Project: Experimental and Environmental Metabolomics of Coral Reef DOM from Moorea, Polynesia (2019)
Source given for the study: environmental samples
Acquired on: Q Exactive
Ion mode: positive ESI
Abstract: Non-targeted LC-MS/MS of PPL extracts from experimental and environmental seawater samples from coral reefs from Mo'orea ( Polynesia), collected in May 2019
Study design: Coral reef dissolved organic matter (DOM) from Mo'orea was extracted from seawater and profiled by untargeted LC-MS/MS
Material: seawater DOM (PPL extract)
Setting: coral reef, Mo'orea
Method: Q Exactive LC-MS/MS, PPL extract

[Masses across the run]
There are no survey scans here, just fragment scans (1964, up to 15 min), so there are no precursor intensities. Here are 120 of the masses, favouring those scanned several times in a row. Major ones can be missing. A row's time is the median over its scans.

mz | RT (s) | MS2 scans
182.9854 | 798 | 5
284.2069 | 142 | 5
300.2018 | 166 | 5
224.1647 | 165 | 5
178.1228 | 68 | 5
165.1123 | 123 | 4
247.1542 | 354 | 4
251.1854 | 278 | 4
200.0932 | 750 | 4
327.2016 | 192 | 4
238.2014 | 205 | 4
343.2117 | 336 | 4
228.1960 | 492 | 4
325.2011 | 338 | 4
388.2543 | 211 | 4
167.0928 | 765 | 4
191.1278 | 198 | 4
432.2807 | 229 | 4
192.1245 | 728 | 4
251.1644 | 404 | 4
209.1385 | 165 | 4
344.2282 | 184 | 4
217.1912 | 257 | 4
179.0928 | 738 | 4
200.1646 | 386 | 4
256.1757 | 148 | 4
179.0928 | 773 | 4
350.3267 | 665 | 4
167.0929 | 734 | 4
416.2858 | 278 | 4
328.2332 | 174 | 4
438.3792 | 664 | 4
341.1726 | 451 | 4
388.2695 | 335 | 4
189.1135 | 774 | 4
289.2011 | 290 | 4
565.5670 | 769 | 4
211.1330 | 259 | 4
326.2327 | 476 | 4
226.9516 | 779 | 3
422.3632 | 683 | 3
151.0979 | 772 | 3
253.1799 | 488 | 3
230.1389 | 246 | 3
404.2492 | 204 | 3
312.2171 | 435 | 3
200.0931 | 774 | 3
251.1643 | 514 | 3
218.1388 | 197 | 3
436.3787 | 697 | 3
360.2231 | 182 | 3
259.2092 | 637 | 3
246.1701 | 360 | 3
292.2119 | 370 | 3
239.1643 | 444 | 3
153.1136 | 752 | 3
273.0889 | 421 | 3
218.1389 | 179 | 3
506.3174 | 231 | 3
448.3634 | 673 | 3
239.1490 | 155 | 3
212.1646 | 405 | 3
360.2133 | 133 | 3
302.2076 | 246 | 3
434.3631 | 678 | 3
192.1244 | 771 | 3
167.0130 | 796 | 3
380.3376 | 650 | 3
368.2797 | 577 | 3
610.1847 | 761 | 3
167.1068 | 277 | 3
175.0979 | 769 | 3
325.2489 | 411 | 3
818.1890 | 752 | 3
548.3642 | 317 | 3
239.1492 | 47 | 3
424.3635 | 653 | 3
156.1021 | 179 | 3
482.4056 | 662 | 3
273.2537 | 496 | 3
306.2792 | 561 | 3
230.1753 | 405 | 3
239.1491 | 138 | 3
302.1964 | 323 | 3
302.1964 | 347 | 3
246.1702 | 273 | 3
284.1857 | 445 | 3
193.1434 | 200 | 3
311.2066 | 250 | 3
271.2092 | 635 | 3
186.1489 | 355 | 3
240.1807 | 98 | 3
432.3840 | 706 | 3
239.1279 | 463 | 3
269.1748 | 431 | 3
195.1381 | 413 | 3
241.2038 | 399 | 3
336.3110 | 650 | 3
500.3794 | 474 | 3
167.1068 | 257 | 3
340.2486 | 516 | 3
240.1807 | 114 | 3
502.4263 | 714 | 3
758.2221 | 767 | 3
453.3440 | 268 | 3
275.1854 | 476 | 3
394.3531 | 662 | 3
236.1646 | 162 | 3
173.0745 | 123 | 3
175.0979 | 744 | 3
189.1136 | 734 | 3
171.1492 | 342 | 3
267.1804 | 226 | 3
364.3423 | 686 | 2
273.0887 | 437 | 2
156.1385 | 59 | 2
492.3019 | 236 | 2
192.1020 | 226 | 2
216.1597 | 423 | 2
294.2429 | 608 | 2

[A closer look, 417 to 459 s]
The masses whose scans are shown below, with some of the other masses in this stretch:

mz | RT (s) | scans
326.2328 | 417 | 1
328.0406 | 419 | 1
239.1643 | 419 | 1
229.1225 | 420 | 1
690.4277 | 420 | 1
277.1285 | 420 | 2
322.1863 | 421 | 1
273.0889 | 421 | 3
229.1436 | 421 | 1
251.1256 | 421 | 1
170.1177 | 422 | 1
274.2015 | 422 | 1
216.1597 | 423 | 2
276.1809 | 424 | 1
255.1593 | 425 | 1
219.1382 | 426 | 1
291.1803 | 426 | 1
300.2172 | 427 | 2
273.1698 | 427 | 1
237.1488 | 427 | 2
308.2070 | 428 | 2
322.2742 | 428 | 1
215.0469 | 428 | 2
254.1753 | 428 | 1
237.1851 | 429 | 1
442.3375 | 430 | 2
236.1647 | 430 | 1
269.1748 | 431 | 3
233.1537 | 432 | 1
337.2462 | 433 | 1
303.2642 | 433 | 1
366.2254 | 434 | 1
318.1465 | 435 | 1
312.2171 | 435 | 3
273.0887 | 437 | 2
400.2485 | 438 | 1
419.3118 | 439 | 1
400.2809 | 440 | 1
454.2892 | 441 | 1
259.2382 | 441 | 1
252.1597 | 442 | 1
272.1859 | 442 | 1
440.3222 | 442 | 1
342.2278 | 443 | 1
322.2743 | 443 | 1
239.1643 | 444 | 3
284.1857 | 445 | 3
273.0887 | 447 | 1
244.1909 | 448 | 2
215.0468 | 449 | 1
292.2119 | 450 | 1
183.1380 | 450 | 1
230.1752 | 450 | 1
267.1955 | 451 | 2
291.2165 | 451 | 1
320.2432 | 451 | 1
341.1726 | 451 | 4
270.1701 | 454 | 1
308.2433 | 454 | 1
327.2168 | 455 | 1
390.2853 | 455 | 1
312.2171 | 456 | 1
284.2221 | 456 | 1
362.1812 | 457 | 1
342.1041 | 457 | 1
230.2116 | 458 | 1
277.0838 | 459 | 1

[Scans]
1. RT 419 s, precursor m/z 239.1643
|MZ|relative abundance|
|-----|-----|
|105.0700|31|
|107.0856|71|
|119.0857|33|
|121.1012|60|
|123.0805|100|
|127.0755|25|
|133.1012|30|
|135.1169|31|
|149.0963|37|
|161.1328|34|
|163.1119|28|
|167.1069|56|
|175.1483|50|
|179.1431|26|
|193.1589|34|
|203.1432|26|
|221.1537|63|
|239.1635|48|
Composition C14H23O3+; not identified further. (p = 1.00).
Annotated peaks: m/z 239.1635 C14H23O3+ (precursor); m/z 221.1537 C14H21O2+ (H2O lost); m/z 203.1432 C14H19O+ (2 H2O lost); m/z 193.1589 C13H21O+ (CH2O2 lost); m/z 179.1431 C12H19O+ (C2H4O2 lost); m/z 175.1483 C13H19+ (CH2O2 + H2O lost); m/z 167.1069 C10H15O2+ (C4H8O lost); m/z 163.1119 C11H15O+ (C3H8O2 lost); m/z 161.1328 C12H17+ (C2H6O3 lost); m/z 149.0963 C10H13O+ (C4H10O2 lost); m/z 135.1169 C10H15+; m/z 133.1012 C10H13+; m/z 127.0755 C7H11O2+; m/z 123.0805 C8H11O+; m/z 121.1012 C9H13+; m/z 119.0857 C9H11+; m/z 107.0856 C8H11+; m/z 105.0700 C8H9+

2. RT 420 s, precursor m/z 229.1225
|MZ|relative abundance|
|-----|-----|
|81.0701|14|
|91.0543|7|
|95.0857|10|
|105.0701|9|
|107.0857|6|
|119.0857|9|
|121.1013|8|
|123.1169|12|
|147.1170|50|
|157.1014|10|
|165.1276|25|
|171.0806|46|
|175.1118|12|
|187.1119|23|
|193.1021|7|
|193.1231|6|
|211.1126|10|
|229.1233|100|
Composition C15H17O2+; not identified further. (p = 0.98).
Annotated peaks: m/z 229.1233 C15H17O2+ (precursor); m/z 211.1126 C15H15O+ (H2O lost); m/z 193.1021 C15H13+ (2 H2O lost); m/z 187.1119 C13H15O+ (C2H2O lost); m/z 175.1118 C12H15O+ (C3H2O lost); m/z 171.0806 C12H11O+ (C3H6O lost); m/z 157.1014 C12H13+ (C3H4O2 lost); m/z 147.1170 C11H15+ (C4H2O2 lost); m/z 121.1013 C9H13+; m/z 119.0857 C9H11+; m/z 107.0857 C8H11+; m/z 105.0701 C8H9+; m/z 95.0857 C7H11+; m/z 91.0543 C7H7+; m/z 81.0701 C6H9+

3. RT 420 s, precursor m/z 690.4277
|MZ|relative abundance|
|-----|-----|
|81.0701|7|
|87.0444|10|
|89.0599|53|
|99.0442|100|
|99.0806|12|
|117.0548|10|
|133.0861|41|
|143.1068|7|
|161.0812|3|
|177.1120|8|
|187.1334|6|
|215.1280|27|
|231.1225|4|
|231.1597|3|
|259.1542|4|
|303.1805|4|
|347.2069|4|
Likely formula C31H60O15 ([M+NH4]+, ion C31H64NO15+). (p = 0.98). Likely class: Organooxygen compounds.
Annotated peaks: m/z 347.2069 C17H31O7+; m/z 259.1542 C13H23O5+; m/z 215.1280 C11H19O4+; m/z 187.1334 C10H19O3+; m/z 177.1120 C8H17O4+; m/z 143.1068 C8H15O2+; m/z 133.0861 C6H13O3+; m/z 117.0548 C5H9O3+; m/z 99.0806 C6H11O+; m/z 99.0442 C5H7O2+; m/z 89.0599 C4H9O2+; m/z 87.0444 C4H7O2+; m/z 81.0701 C6H9+
Ranked candidates for C31H60O15 [M+NH4]+: C#CCOCCOCCOCCOCCOCCOCCOCCOCCOCCOCCOCCOCCOCCOCCO: 19%; C=CC(=O)OCCOCCOCCOCCOCCOCCOCCOCCOCCOCCOCCOCCOCCOCC: 6%; something else: 75%

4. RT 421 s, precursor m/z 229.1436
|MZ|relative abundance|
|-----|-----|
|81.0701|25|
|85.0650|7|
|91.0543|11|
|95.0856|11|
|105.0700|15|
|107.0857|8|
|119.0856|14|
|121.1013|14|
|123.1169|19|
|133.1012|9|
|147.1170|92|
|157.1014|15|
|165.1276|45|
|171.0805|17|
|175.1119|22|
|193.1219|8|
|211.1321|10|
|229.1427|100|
[M+H]+ of C12H20O4. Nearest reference: FA 12:2;O2; the fit is partial.
Annotated peaks: m/z 229.1427 C12H21O4+ (precursor); m/z 193.1219 C12H17O2+ (2 H2O lost); m/z 175.1119 C12H15O+ (3 H2O lost); m/z 165.1276 C11H17O+ (CH2O2 + H2O lost); m/z 157.1014 C12H13+; m/z 147.1170 C11H15+; m/z 133.1012 C10H13+; m/z 123.1169 C9H15+; m/z 121.1013 C9H13+; m/z 119.0856 C9H11+; m/z 107.0857 C8H11+; m/z 105.0700 C8H9+; m/z 95.0856 C7H11+; m/z 91.0543 C7H7+; m/z 85.0650 C5H9O+; m/z 81.0701 C6H9+

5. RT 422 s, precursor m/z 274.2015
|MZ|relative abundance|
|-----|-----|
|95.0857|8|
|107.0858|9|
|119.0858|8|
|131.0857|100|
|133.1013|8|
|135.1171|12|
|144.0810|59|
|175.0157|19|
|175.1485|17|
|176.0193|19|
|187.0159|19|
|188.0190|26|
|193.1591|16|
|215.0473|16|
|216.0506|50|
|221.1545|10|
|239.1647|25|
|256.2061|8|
Composition C14H28NO4+; not identified further. (p = 0.97).
Annotated peaks: m/z 239.1647 C14H23O3+ (H2O + NH3 lost); m/z 221.1545 C14H21O2+ (2 H2O + NH3 lost); m/z 193.1591 C13H21O+; m/z 175.1485 C13H19+; m/z 135.1171 C10H15+; m/z 133.1013 C10H13+; m/z 131.0857 C10H11+; m/z 119.0858 C9H11+; m/z 107.0858 C8H11+; m/z 95.0857 C7H11+

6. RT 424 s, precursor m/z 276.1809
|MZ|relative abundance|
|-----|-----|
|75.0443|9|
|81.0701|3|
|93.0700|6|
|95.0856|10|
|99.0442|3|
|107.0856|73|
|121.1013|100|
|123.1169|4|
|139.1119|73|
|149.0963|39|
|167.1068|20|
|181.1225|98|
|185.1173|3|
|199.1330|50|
Composition C13H26NO5+; not identified further. (p = 1.00).
Annotated peaks: m/z 199.1330 C11H19O3+ (C2H7NO2 lost); m/z 181.1225 C11H17O2+; m/z 167.1068 C10H15O2+; m/z 149.0963 C10H13O+; m/z 139.1119 C9H15O+; m/z 123.1169 C9H15+; m/z 121.1013 C9H13+; m/z 107.0856 C8H11+; m/z 95.0856 C7H11+; m/z 93.0700 C7H9+; m/z 75.0443 C3H7O2+

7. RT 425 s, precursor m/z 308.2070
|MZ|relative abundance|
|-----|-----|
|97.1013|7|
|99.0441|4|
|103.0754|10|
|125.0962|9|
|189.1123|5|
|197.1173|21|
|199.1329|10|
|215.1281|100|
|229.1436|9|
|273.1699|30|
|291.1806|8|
Likely formula C14H26O6 ([M+NH4]+, ion C14H30NO6+). (p = 1.00). Likely class: Hydroxy acids and derivatives.
Annotated peaks: m/z 291.1806 C14H27O6+ (NH3 lost); m/z 273.1699 C14H25O5+ (H2O + NH3 lost); m/z 229.1436 C12H21O4+; m/z 215.1281 C11H19O4+; m/z 199.1329 C11H19O3+; m/z 197.1173 C11H17O3+; m/z 189.1123 C9H17O4+; m/z 125.0962 C8H13O+; m/z 103.0754 C5H11O2+; m/z 99.0441 C5H7O2+; m/z 97.1013 C7H13+
Ranked candidates for C14H26O6 [M+NH4]+: COCCOCCOC(=O)CCCCCCCC(=O)O (in silico): 13%; something else: 87%

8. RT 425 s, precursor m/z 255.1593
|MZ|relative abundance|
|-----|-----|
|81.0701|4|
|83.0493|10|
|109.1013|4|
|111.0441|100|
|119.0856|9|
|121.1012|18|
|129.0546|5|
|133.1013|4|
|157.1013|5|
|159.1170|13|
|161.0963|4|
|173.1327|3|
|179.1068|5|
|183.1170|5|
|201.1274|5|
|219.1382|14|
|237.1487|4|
Composition C14H23O4+; not identified further. (p = 1.00).
Annotated peaks: m/z 237.1487 C14H21O3+ (H2O lost); m/z 219.1382 C14H19O2+ (2 H2O lost); m/z 201.1274 C14H17O+ (3 H2O lost); m/z 183.1170 C14H15+; m/z 179.1068 C11H15O2+ (C3H8O2 lost); m/z 159.1170 C12H15+; m/z 157.1013 C12H13+; m/z 133.1013 C10H13+; m/z 129.0546 C6H9O3+; m/z 121.1012 C9H13+; m/z 119.0856 C9H11+; m/z 111.0441 C6H7O2+; m/z 83.0493 C5H7O+; m/z 81.0701 C6H9+

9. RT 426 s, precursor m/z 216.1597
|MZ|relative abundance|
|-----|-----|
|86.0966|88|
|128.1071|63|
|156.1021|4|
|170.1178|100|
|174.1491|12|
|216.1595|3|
[M+H]+ of C11H21NO3: Ethyl 3-(N-butylacetamido)propionate, CCCCN(CCC(=O)OCC)C(C)=O. (p = 0.96). Likely class: Carboxylic acids and derivatives.
Annotated peaks: m/z 216.1595 C11H22NO3+ (precursor); m/z 174.1491 C9H20NO2+ (C2H2O lost); m/z 170.1178 C9H16NO2+ (C2H6O lost); m/z 128.1071 C7H14NO+ (*CN(CCCC)C(C)=O); m/z 86.0966 C5H12N+
Ranked candidates for C11H21NO3 [M+H]+: Ethyl 3-(N-butylacetamido)propionate, CCCCN(CCC(=O)OCC)C(C)=O: 96%; something else: 4%

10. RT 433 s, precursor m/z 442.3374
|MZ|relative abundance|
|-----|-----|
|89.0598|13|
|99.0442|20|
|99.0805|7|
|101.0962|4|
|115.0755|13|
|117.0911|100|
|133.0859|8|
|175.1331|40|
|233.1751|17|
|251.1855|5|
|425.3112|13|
Likely PPG (7), CC(O)COC(C)COC(C)COC(C)COC(C)COC(C)COC(C)CO (C21H44O8, [M+NH4]+). (p = 0.74).
Annotated peaks: m/z 425.3112 C21H45O8+ (NH3 lost); m/z 251.1855 C12H27O5+; m/z 233.1751 C12H25O4+; m/z 175.1331 C9H19O3+; m/z 133.0859 C6H13O3+; m/z 117.0911 C6H13O2+; m/z 115.0755 C6H11O2+; m/z 99.0805 C6H11O+; m/z 99.0442 C5H7O2+; m/z 89.0598 C4H9O2+ (*COC(C)CO)
Ranked candidates for C21H44O8 [M+NH4]+: PPG (7), CC(O)COC(C)COC(C)COC(C)COC(C)COC(C)COC(C)CO: 74%; CC(O)COCC(C)OCC(C)OCC(C)OCC(C)OCC(C)OCC(C)O: 4%; something else: 22%

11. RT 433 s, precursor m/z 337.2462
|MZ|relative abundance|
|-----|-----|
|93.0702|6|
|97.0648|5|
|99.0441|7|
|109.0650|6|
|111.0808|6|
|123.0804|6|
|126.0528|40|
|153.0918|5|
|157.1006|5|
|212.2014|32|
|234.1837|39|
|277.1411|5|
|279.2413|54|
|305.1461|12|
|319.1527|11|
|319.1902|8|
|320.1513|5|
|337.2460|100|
Ion formula probably C17H34N2NaO3+. (p = 0.59).
Annotated peaks: m/z 337.2460 C17H34N2NaO3+ (precursor); m/z 279.2413 C15H32N2NaO+ (C2H2O2 lost); m/z 234.1837 C13H25NNaO+; m/z 212.2014 C13H26NO+; m/z 157.1006 C12H13+; m/z 153.0918 C9H13O2+; m/z 126.0528 C4H9NNaO2+; m/z 123.0804 C8H11O+; m/z 111.0808 C7H11O+; m/z 109.0650 C7H9O+; m/z 99.0441 C5H7O2+; m/z 97.0648 C6H9O+; m/z 93.0702 C7H9+
Ranked candidates for C17H34N2O3 [M+Na]+: 2-[3-(decanoylamino)propyl-dimethylazaniumyl]acetate, CCCCCCCCCC(=O)NCCC[N+](C)(C)CC(=O)[O-]: 17%; CCCCCCCCCCC(=O)NCCN(CC)CC(=O)O (in silico): 5%; something else: 78%

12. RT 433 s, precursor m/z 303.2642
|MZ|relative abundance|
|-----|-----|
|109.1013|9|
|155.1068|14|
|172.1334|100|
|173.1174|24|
Ranked ion formulas (unconfirmed): C16H35N2O3+ 0.83. Under C16H35N2O3+: fragments: 173.1174 C9H17O3+, 172.1334 C9H18NO2+, 155.1068 C9H15O2+, 109.1013 C8H13+.

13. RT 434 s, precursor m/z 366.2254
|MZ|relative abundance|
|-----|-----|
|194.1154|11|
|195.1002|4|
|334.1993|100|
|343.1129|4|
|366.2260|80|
Ion formula probably C18H33NNaO5+. (p = 0.69).
Annotated peaks: m/z 366.2260 C18H33NNaO5+ (precursor); m/z 334.1993 C17H29NNaO4+ (CH4O lost); m/z 194.1154 C9H17NNaO2+

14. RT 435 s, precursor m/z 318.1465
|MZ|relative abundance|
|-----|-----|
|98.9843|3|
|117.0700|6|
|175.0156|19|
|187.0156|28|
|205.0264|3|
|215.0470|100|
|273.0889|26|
Ion formula probably C16H25KNO3+. This ion alone may not settle the call. (p = 0.54).
Annotated peaks: m/z 273.0889 C14H18KO3+ (C2H7N lost); m/z 215.0470 C11H12KO2+; m/z 187.0156 C9H8KO2+; m/z 175.0156 C8H8KO2+; m/z 117.0700 C9H9+

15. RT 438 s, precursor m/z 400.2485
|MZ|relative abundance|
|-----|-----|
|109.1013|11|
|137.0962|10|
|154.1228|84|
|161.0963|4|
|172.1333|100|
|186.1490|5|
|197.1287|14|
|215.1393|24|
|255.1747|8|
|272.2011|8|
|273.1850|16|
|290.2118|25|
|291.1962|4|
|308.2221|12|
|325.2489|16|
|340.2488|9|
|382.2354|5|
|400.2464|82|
Ion formula probably C24H34NO4+. (p = 0.80).
Annotated peaks: m/z 400.2464 C24H34NO4+ (precursor); m/z 308.2221 C18H30NO3+ (C6H4O lost); m/z 291.1962 C18H27O3+; m/z 290.2118 C18H28NO2+; m/z 273.1850 C18H25O2+; m/z 272.2011 C18H26NO+; m/z 255.1747 C18H23O+; m/z 186.1490 C10H20NO2+; m/z 172.1333 C9H18NO2+; m/z 161.0963 C11H13O+; m/z 154.1228 C9H16NO+; m/z 137.0962 C9H13O+; m/z 109.1013 C8H13+
Ranked candidates for C24H33NO4 [M+H]+: Spiramine A, C=C1C2CCC3(C4CC5C6(C)CCCC5(C(O4)N4CCOC46)C3C2)C1OC(C)=O: 10%; C=C1CC23CCC1CC2C12CCCC4(C)C5OCCN5C1OC3C(OC(C)=O)C42: 5%; something else: 85%

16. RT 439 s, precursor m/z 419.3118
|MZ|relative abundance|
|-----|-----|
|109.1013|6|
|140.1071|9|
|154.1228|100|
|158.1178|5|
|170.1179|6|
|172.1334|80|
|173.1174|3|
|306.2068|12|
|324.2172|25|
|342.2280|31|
Ion formula probably C21H43N2O6+. (p = 0.75).
Annotated peaks: m/z 342.2280 C18H32NO5+; m/z 324.2172 C18H30NO4+; m/z 306.2068 C18H28NO3+; m/z 172.1334 C9H18NO2+; m/z 170.1179 C9H16NO2+; m/z 158.1178 C8H16NO2+; m/z 154.1228 C9H16NO+; m/z 140.1071 C8H14NO+; m/z 109.1013 C8H13+

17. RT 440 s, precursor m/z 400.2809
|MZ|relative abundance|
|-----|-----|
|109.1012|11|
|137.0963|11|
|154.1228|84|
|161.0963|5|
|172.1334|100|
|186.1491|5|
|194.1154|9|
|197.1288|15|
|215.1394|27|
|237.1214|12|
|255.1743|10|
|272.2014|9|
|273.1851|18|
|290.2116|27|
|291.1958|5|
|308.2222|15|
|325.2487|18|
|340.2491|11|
Ion formula probably C20H38N3O5+. (p = 0.72).
Annotated peaks: m/z 340.2491 C19H34NO4+ (CH4N2O lost); m/z 325.2487 C18H33N2O3+ (C2H5NO2 lost); m/z 308.2222 C18H30NO3+ (C2H8N2O2 lost); m/z 291.1958 C18H27O3+; m/z 290.2116 C18H28NO2+; m/z 273.1851 C18H25O2+; m/z 272.2014 C18H26NO+; m/z 255.1743 C18H23O+; m/z 215.1394 C10H19N2O3+; m/z 197.1288 C10H17N2O2+; m/z 186.1491 C10H20NO2+; m/z 172.1334 C9H18NO2+; m/z 161.0963 C11H13O+; m/z 154.1228 C9H16NO+; m/z 137.0963 C9H13O+; m/z 109.1012 C8H13+

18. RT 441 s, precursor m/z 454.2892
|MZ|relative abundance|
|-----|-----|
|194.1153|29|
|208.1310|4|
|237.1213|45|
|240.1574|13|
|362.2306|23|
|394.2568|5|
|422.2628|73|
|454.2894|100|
Likely formula C21H41N3O6 ([M+Na]+, ion C21H41N3NaO6+). (p = 0.94).
Annotated peaks: m/z 454.2894 C21H41N3NaO6+ (precursor); m/z 422.2628 C20H37N3NaO5+ (CH4O lost); m/z 394.2568 C20H37NNaO5+ (CH4N2O lost); m/z 362.2306 C19H33NNaO4+ (C2H8N2O2 lost); m/z 240.1574 C11H23NNaO3+; m/z 237.1213 C10H18N2NaO3+; m/z 208.1310 C10H19NNaO2+; m/z 194.1153 C9H17NNaO2+

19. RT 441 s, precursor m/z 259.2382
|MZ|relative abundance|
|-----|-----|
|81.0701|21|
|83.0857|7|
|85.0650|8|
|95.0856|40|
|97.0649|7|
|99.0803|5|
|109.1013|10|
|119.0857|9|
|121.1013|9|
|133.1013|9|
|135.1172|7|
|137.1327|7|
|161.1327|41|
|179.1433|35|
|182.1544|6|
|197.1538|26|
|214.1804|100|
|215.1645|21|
Ion formula probably C14H31N2O2+. This ion alone may not settle the call. (p = 0.78).
Annotated peaks: m/z 214.1804 C12H24NO2+ (C2H7N lost); m/z 182.1544 C11H20NO+; m/z 137.1327 C10H17+; m/z 135.1172 C10H15+; m/z 133.1013 C10H13+; m/z 121.1013 C9H13+; m/z 119.0857 C9H11+; m/z 109.1013 C8H13+; m/z 99.0803 C6H11O+; m/z 97.0649 C6H9O+; m/z 95.0856 C7H11+; m/z 85.0650 C5H9O+; m/z 83.0857 C6H11+; m/z 81.0701 C6H9+

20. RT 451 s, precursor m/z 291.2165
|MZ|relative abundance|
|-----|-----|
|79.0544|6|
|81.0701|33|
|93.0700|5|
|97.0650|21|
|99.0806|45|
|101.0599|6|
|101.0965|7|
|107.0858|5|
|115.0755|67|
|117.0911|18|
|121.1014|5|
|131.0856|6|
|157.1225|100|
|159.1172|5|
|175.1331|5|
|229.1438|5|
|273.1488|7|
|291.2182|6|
Likely formula C15H30O5 ([M+H]+, ion C15H31O5+). (p = 0.84).
Annotated peaks: m/z 291.2182 C15H31O5+ (precursor); m/z 229.1438 C12H21O4+; m/z 175.1331 C9H19O3+; m/z 159.1172 C12H15+; m/z 157.1225 C9H17O2+; m/z 131.0856 C10H11+; m/z 121.1014 C9H13+; m/z 117.0911 C6H13O2+; m/z 115.0755 C6H11O2+; m/z 107.0858 C8H11+; m/z 101.0965 C6H13O+; m/z 101.0599 C5H9O2+; m/z 99.0806 C6H11O+; m/z 97.0650 C6H9O+; m/z 93.0700 C7H9+; m/z 81.0701 C6H9+; m/z 79.0544 C6H7+

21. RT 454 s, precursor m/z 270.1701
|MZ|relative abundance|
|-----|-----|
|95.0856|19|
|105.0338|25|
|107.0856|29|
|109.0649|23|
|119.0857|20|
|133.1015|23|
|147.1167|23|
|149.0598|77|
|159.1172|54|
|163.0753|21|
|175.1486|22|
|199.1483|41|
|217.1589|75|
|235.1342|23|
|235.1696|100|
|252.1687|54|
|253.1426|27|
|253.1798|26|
Likely formula C14H20O4 ([M+NH4]+, ion C14H24NO4+). (p = 0.76).
Annotated peaks: m/z 175.1486 C13H19+ (CH5NO4 lost); m/z 159.1172 C12H15+; m/z 147.1167 C11H15+; m/z 133.1015 C10H13+; m/z 119.0857 C9H11+; m/z 109.0649 C7H9O+; m/z 107.0856 C8H11+; m/z 105.0338 C7H5O+; m/z 95.0856 C7H11+

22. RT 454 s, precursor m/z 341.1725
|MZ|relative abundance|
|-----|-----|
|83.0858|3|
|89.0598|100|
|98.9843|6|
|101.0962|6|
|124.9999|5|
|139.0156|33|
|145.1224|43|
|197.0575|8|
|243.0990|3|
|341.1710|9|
Likely formula C16H30O5 ([M+K]+, ion C16H30KO5+). This ion alone may not settle the call. (p = 0.80).
Annotated peaks: m/z 341.1710 C16H30KO5+ (precursor); m/z 197.0575 C8H14KO3+; m/z 145.1224 C8H17O2+; m/z 139.0156 C5H8KO2+; m/z 124.9999 C4H6KO2+; m/z 101.0962 C6H13O+; m/z 98.9843 C2H4KO2+; m/z 89.0598 C4H9O2+

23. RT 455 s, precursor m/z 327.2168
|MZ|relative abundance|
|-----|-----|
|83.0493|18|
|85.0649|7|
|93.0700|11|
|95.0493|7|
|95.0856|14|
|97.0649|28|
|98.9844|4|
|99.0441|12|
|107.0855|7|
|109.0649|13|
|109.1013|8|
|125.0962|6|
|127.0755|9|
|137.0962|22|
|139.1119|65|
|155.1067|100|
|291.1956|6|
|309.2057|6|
Composition C18H31O5+; not identified further. (p = 0.93).
Annotated peaks: m/z 309.2057 C18H29O4+ (H2O lost); m/z 291.1956 C18H27O3+ (2 H2O lost); m/z 155.1067 C9H15O2+; m/z 139.1119 C9H15O+; m/z 137.0962 C9H13O+; m/z 127.0755 C7H11O2+; m/z 125.0962 C8H13O+; m/z 109.1013 C8H13+; m/z 109.0649 C7H9O+; m/z 107.0855 C8H11+; m/z 99.0441 C5H7O2+; m/z 97.0649 C6H9O+; m/z 95.0856 C7H11+; m/z 95.0493 C6H7O+; m/z 93.0700 C7H9+; m/z 85.0649 C5H9O+; m/z 83.0493 C5H7O+

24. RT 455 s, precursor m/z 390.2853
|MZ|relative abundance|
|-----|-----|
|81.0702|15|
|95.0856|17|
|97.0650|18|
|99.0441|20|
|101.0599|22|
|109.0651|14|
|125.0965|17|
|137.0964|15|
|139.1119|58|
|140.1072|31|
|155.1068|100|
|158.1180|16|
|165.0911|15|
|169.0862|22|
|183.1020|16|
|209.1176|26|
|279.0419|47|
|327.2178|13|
Composition C20H40NO6+; not identified further. (p = 0.96).
Annotated peaks: m/z 327.2178 C18H31O5+; m/z 209.1176 C12H17O3+; m/z 183.1020 C10H15O3+; m/z 169.0862 C9H13O3+; m/z 165.0911 C10H13O2+; m/z 158.1180 C8H16NO2+; m/z 155.1068 C9H15O2+; m/z 139.1119 C9H15O+; m/z 137.0964 C9H13O+; m/z 125.0965 C8H13O+; m/z 109.0651 C7H9O+; m/z 101.0599 C5H9O2+; m/z 99.0441 C5H7O2+; m/z 97.0650 C6H9O+; m/z 95.0856 C7H11+; m/z 81.0702 C6H9+

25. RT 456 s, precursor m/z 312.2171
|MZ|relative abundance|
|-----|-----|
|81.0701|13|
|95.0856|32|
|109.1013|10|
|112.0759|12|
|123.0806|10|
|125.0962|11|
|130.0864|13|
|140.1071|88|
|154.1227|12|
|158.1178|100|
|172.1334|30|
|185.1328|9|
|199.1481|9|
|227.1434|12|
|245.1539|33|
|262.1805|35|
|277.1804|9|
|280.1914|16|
Composition C17H30NO4+; not identified further. (p = 0.99).
Annotated peaks: m/z 280.1914 C16H26NO3+ (CH4O lost); m/z 277.1804 C17H25O3+ (H2O + NH3 lost); m/z 262.1805 C16H24NO2+; m/z 245.1539 C16H21O2+; m/z 227.1434 C16H19O+; m/z 199.1481 C15H19+; m/z 185.1328 C14H17+; m/z 172.1334 C9H18NO2+; m/z 158.1178 C8H16NO2+; m/z 154.1227 C9H16NO+; m/z 125.0962 C8H13O+; m/z 123.0806 C8H11O+; m/z 109.1013 C8H13+; m/z 95.0856 C7H11+; m/z 81.0701 C6H9+

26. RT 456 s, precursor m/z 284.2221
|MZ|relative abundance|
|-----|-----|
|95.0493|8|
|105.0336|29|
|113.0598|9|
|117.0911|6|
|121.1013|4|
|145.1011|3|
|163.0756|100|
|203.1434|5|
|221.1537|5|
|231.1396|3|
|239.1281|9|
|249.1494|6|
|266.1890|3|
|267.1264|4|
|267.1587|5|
Likely formula C16H26O3 ([M+NH4]+, ion C16H30NO3+). Much of the strong signal is not assigned to this ion.

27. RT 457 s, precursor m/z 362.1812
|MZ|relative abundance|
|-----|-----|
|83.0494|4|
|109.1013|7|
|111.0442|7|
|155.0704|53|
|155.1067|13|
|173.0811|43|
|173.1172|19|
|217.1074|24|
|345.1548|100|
Likely formula C16H24O8 ([M+NH4]+, ion C16H28NO8+). (p = 0.98). Likely class: Carboxylic acids and derivatives.
Annotated peaks: m/z 345.1548 C16H25O8+ (NH3 lost); m/z 217.1074 C10H17O5+; m/z 173.1172 C9H17O3+; m/z 173.0811 C8H13O4+; m/z 155.1067 C9H15O2+; m/z 155.0704 C8H11O3+; m/z 111.0442 C6H7O2+; m/z 109.1013 C8H13+
Ranked candidates for C16H24O8 [M+NH4]+: 1,4,11,14-tetraoxacycloicosane-5,10,15,20-tetrone, O=C1CCCCC(=O)OCCOC(=O)CCCCC(=O)OCCO1: 43%; 1,6,11,16-tetraoxacycloicosane-2,5,12,15-tetrone, O=C1CCC(=O)OCCCCOC(=O)CCC(=O)OCCCCO1: 3%; something else: 54%

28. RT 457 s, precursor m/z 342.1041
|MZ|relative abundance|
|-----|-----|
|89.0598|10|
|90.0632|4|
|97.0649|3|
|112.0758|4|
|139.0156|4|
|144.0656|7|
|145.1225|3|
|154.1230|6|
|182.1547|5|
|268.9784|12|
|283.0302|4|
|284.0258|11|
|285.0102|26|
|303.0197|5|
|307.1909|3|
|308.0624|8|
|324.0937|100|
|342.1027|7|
Neutral losses: H2O to 324.0937. Low-mass fragments fit 144.0656 C6H10NO3+, 89.0598 C4H9O2+.

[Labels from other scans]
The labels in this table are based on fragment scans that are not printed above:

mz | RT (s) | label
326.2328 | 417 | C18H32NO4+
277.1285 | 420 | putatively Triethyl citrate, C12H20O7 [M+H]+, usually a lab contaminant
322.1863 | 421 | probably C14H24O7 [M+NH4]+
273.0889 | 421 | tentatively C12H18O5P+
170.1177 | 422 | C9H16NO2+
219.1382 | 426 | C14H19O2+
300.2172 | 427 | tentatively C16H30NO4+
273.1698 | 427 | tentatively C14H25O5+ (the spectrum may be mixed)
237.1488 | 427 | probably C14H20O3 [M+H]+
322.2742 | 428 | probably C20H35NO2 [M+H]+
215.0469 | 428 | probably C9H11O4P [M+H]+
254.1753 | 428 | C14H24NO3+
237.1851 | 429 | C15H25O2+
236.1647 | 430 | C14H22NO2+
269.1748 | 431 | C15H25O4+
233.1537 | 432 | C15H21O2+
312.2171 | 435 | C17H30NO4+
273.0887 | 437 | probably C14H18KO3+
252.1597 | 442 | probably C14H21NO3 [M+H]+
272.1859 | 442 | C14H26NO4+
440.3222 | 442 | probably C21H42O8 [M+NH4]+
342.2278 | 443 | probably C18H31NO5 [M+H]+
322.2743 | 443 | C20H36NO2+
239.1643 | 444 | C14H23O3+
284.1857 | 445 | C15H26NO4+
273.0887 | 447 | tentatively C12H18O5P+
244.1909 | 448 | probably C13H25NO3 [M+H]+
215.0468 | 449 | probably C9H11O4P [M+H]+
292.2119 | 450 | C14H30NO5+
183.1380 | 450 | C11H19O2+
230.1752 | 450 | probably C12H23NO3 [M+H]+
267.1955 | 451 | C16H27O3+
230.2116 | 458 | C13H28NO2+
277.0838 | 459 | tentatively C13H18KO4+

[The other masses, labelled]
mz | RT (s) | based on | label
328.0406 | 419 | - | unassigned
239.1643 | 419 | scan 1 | C14H23O3+
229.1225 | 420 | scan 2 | C15H17O2+
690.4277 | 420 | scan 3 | probably C31H60O15 [M+NH4]+, in a PEG-type series, so probably a contaminant
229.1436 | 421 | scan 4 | tentatively FA 12:2;O2 or an isomer, C12H20O4 [M+H]+
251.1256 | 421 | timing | probably [M+Na]+ of the molecule that gives 229.1436 (tentatively FA 12:2;O2 or an isomer)
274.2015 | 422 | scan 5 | C14H28NO4+
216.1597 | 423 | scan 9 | Ethyl 3-(N-butylacetamido)propionate, C11H21NO3 [M+H]+
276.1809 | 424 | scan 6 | C13H26NO5+
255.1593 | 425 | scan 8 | C14H23O4+
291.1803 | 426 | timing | probably [M+H]+ of the molecule that gives 308.2070 (C14H26O6)
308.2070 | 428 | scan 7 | probably C14H26O6 [M+NH4]+
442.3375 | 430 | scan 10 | likely PPG (7), C21H44O8 [M+NH4]+, usually a lab contaminant
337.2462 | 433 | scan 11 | tentatively C17H34N2NaO3+
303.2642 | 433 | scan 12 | unassigned
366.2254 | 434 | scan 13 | tentatively C18H33NNaO5+
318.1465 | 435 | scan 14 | tentatively C16H25KNO3+
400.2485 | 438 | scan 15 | tentatively C24H34NO4+
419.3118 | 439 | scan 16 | tentatively C21H43N2O6+
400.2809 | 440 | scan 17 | tentatively C20H38N3O5+
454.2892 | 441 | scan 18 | probably C21H41N3O6 [M+Na]+
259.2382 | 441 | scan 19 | tentatively C14H31N2O2+
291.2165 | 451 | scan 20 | probably C15H30O5 [M+H]+
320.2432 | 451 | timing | probably [M+NH4]+ of the molecule that gives 341.1726 (C16H30O5)
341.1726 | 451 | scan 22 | probably C16H30O5 [M+K]+
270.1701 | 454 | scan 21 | probably C14H20O4 [M+NH4]+
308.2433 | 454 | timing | probably [M+NH4]+ of the molecule that gives 291.2165 (C15H30O5)
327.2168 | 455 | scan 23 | C18H31O5+
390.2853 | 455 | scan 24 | C20H40NO6+
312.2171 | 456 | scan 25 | C17H30NO4+
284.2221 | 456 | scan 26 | probably C16H26O3 [M+NH4]+ (the spectrum may be mixed)
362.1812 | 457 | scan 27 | probably C16H24O8 [M+NH4]+
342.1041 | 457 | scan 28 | unassigned

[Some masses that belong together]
- At 421 s, 2 masses probably come from one molecule, tentatively FA 12:2;O2 or an isomer (C12H20O4): 229.1436 [M+H]+ and 251.1256 [M+Na]+.
- At 428 s, 2 masses probably come from one molecule, C14H26O6: 308.2070 [M+NH4]+ and 291.1803 [M+H]+.
- At 451 s, 2 masses probably come from one molecule, C15H30O5: 291.2165 [M+H]+ and 308.2433 [M+NH4]+.
- At 451 s, 2 masses probably come from one molecule, C16H30O5: 341.1726 [M+K]+ and 320.2432 [M+NH4]+.